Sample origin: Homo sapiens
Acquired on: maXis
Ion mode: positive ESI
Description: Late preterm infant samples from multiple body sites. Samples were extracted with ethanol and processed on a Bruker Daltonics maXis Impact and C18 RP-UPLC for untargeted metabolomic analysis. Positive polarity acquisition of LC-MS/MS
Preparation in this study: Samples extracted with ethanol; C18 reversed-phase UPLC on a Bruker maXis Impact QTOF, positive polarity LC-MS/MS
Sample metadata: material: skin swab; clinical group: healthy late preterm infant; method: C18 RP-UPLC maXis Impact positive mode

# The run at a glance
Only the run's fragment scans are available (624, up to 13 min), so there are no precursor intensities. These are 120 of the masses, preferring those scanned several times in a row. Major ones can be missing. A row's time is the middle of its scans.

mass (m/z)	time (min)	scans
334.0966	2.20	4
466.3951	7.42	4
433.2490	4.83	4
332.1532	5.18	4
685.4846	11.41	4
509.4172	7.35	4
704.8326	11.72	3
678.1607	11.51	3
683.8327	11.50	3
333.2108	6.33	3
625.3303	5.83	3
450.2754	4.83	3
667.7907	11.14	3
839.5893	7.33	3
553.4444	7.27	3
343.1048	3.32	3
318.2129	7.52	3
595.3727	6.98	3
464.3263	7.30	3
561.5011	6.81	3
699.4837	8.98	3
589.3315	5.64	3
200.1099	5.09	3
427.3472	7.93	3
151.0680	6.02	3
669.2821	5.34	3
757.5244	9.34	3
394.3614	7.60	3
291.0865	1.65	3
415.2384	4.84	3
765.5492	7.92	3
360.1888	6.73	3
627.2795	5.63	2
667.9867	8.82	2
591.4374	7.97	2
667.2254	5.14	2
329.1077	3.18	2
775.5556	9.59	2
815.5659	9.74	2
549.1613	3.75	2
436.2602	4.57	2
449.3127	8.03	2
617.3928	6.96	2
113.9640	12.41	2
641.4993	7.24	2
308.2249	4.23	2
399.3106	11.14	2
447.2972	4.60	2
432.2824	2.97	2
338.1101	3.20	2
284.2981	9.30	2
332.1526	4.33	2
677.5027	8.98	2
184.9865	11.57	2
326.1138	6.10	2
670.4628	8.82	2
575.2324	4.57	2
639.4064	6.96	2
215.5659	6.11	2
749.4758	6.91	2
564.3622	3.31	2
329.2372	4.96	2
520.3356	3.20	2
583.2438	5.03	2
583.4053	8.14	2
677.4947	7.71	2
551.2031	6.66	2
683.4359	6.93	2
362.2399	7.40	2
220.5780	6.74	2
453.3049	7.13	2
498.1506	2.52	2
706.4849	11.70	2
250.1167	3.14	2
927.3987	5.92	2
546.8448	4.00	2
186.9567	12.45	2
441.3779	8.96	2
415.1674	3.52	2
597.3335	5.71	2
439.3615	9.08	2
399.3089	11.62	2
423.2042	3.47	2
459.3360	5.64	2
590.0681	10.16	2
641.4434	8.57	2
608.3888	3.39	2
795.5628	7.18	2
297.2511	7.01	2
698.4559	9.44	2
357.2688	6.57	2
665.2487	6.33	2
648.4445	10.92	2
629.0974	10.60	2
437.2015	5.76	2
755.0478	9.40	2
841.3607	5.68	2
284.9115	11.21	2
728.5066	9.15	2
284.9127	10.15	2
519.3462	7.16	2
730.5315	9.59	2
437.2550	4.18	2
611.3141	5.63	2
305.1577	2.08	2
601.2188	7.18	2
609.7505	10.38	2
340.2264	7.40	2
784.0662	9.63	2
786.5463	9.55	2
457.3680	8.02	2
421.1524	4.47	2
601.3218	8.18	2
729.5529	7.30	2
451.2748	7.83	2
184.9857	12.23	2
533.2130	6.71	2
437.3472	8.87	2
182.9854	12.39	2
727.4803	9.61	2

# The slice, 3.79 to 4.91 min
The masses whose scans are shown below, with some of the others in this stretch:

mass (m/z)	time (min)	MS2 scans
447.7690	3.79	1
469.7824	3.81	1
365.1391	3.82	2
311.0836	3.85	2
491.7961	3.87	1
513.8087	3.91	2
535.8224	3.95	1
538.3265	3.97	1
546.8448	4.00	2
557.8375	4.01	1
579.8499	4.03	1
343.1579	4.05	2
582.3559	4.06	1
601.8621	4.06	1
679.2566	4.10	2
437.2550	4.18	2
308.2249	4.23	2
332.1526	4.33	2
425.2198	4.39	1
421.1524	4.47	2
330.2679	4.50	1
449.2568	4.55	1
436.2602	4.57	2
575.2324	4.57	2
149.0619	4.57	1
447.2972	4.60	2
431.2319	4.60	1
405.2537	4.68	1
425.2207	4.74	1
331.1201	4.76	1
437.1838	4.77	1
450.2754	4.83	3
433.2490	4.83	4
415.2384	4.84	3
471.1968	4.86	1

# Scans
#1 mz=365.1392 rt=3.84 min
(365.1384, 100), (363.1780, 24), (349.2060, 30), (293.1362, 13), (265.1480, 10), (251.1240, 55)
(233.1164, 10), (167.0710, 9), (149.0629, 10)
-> Ion formula probably C20H22NaO5+. A better scan would help confirm this.

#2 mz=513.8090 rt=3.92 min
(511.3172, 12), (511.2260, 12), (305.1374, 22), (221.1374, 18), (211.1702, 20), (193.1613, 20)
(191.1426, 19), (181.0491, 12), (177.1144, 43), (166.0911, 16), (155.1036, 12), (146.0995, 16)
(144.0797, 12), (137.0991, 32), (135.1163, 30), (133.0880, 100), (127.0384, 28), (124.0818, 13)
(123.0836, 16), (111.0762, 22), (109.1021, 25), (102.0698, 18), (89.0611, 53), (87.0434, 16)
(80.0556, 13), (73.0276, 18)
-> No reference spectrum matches. Formula: undetermined. Fragments with one fitting formula: 109.1021 C8H13+, 89.0611 C4H9O2+, 87.0434 C4H7O2+, 73.0276 C3H5O2+.

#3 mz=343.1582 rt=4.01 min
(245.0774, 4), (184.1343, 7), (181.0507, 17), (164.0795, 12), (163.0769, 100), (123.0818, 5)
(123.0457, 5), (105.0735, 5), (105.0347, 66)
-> Tentatively Di(propylene glycol) dibenzoate, CC(COCC(C)OC(=O)c1ccccc1)OC(=O)c1ccccc1 or a related isomer (C20H22O5, [M+H]+). A better scan would help confirm this. (p = 0.69).
Candidates for C20H22O5 [M+H]+, with the chance of each: Di(propylene glycol) dibenzoate, CC(COCC(C)OC(=O)c1ccccc1)OC(=O)c1ccccc1: 36%; 2-(2-benzoyloxypropoxy)propyl benzoate, CC(COC(=O)c1ccccc1)OCC(C)OC(=O)c1ccccc1: 20%; 3-(3-benzoyloxypropoxy)propyl benzoate, O=C(OCCCOCCCOC(=O)c1ccccc1)c1ccccc1: 11%; 3-(2-benzoyloxypropoxy)propyl benzoate, CC(COCCCOC(=O)c1ccccc1)OC(=O)c1ccccc1: 3%; not listed: 30%

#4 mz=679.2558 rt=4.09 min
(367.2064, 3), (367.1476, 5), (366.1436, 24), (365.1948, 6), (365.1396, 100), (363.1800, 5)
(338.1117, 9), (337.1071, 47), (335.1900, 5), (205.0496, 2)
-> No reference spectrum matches. Candidate ion formulas, none certain: C40H39O10+ 0.31.

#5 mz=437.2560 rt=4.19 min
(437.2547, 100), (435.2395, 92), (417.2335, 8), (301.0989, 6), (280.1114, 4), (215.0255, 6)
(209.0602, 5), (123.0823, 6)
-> Ion formula probably C22H38NaO7+.

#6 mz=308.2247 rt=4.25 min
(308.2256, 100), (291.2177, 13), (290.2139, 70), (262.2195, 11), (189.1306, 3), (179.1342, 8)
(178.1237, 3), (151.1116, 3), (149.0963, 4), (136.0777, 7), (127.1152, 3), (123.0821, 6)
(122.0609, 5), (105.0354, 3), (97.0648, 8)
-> Ion formula C18H30NO3+; adduct and structure open. A better scan would help confirm this. (p = 0.91)

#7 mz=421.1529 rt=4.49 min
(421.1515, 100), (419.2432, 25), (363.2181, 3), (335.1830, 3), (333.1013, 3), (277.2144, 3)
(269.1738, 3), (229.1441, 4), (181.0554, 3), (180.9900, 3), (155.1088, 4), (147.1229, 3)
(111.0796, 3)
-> Ion formula probably C19H26NaO9+. A better scan would help confirm this.

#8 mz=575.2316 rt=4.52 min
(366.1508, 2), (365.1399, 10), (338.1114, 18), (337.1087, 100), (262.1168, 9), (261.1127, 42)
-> Ion formula probably C31H36NaO9+. A better scan would help confirm this. (p = 0.66)

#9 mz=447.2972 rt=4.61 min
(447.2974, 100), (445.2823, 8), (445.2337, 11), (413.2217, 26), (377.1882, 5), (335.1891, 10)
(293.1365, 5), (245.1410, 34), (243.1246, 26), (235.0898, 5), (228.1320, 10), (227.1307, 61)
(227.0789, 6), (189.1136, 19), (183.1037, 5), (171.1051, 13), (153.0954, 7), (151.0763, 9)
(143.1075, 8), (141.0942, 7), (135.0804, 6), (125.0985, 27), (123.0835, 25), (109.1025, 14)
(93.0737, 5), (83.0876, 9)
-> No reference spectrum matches. Formula: undetermined. Fragments with one fitting formula: 109.1025 C8H13+, 83.0876 C6H11+.

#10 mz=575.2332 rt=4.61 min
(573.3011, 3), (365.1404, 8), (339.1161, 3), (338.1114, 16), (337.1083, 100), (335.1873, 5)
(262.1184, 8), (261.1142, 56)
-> Ion formula probably C31H36NaO9+. A better scan would help confirm this. (p = 0.72)

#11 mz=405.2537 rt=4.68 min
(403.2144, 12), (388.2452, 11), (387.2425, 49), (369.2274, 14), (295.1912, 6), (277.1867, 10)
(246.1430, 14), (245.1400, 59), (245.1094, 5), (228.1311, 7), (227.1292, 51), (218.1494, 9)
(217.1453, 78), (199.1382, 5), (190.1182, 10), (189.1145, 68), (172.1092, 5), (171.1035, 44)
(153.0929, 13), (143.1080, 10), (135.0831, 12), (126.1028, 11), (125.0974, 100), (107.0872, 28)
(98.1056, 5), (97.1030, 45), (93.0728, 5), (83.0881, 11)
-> Ion formula probably C20H37O8+.

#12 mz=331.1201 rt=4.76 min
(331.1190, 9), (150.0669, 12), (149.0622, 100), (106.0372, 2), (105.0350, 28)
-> Likely formula C18H18O6 ([M+H]+, ion C18H19O6+). Some main peaks are unassigned, so the spectrum may be mixed.

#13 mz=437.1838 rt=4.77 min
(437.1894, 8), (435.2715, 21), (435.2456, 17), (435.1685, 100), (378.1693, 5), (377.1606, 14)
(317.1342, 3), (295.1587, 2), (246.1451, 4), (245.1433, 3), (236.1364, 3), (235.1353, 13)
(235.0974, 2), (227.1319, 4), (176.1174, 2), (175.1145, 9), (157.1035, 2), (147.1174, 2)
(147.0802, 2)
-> Likely formula C20H30O9 ([M+Na]+, ion C20H30NaO9+). Some main peaks are unassigned, so the spectrum may be mixed.

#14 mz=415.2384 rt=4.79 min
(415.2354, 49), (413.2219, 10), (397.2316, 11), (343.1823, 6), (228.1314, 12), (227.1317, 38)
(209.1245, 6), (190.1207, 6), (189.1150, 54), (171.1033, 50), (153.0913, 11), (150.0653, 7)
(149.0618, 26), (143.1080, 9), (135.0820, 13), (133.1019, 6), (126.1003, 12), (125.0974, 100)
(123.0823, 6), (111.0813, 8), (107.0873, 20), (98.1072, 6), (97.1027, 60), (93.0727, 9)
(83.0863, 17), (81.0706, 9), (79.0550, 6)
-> Ion formula probably C21H35O8+. (p = 0.67)

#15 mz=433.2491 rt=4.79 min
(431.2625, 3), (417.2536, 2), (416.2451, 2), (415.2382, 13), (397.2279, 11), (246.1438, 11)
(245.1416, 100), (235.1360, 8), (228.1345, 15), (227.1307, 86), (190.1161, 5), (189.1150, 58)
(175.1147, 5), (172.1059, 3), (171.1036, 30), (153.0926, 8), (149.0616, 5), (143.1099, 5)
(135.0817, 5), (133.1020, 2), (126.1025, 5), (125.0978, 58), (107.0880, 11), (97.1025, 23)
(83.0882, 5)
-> Ion formula probably C21H37O9+.

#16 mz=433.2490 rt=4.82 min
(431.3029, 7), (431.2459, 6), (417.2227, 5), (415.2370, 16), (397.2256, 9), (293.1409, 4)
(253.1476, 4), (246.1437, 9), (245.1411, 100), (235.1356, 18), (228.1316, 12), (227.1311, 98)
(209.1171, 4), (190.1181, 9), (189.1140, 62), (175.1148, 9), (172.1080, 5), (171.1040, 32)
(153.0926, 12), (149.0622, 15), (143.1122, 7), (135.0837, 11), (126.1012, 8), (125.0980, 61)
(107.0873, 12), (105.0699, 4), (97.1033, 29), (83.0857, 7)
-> Ion formula probably C21H37O9+.

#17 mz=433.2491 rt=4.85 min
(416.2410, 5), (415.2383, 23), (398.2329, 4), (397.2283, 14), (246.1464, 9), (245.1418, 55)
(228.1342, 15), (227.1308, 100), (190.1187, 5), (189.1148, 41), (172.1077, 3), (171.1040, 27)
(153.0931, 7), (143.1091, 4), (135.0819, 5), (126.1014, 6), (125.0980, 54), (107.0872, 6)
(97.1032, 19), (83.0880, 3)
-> Ion formula probably C21H37O9+.

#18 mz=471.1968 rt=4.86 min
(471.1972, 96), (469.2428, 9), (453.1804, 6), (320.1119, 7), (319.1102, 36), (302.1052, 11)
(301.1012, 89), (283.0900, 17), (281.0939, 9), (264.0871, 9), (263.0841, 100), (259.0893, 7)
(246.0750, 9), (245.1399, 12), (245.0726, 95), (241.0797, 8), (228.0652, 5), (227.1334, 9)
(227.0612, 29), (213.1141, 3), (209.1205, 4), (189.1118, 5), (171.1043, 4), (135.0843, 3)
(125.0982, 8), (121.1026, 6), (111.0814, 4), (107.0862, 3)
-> Ion formula probably C24H32NaO8+. A better scan would help confirm this. Some main peaks are unassigned, so the spectrum may be mixed.

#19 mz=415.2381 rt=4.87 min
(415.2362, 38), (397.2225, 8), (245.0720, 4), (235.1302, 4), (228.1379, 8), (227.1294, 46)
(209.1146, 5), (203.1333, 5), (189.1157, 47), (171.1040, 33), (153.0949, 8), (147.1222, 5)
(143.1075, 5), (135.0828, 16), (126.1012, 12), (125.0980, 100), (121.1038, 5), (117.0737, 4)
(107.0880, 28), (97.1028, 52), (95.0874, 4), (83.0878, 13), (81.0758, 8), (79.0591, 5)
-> Ion formula probably C21H35O8+. A better scan would help confirm this. (p = 0.85)

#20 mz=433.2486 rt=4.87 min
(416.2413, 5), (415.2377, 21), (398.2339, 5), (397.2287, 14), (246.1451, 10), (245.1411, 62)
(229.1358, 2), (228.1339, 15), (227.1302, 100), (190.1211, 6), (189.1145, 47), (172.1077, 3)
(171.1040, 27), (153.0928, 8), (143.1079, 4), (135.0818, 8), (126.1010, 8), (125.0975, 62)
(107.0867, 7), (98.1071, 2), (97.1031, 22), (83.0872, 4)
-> Ion formula probably C21H37O9+.

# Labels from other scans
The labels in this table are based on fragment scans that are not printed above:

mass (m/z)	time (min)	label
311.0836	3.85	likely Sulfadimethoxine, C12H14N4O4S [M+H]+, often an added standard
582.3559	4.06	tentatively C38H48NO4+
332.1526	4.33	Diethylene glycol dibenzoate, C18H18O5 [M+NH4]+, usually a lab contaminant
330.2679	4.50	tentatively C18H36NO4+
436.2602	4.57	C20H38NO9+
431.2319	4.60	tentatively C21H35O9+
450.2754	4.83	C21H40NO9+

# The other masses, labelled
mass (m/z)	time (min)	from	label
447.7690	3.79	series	likely an ethoxylated polymer, one of a series with steps of C2H4O
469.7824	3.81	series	likely an ethoxylated polymer, one of a series with steps of C2H4O
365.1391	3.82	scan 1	tentatively C20H22NaO5+
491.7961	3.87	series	likely an ethoxylated polymer, one of a series with steps of C2H4O
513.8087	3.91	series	likely an ethoxylated polymer, one of a series with steps of C2H4O
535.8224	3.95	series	likely an ethoxylated polymer, one of a series with steps of C2H4O
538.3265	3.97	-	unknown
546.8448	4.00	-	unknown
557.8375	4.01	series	likely an ethoxylated polymer, one of a series with steps of C2H4O
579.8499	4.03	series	likely an ethoxylated polymer, one of a series with steps of C2H4O
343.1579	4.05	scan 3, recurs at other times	tentatively Di(propylene glycol) dibenzoate or an isomer, C20H22O5 [M+H]+, usually a lab contaminant (perhaps background, or a peak's tail)
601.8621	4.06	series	likely an ethoxylated polymer, one of a series with steps of C2H4O
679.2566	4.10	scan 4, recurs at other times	unknown (perhaps background, or a peak's tail)
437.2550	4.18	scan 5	tentatively C22H38NaO7+
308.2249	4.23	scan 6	probably C18H30NO3+
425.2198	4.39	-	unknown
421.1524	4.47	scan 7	tentatively C19H26NaO9+
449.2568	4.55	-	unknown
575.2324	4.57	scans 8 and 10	tentatively C31H36NaO9+
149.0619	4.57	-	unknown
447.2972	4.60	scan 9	unknown
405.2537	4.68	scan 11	tentatively C20H37O8+
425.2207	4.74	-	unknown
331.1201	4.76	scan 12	probably C18H18O6 [M+H]+ (the spectrum may be mixed)
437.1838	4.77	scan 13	probably C20H30O9 [M+Na]+ (the spectrum may be mixed)
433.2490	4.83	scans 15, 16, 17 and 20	tentatively C21H37O9+
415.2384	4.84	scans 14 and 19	tentatively C21H35O8+
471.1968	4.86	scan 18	tentatively C24H32NaO8+ (the spectrum may be mixed)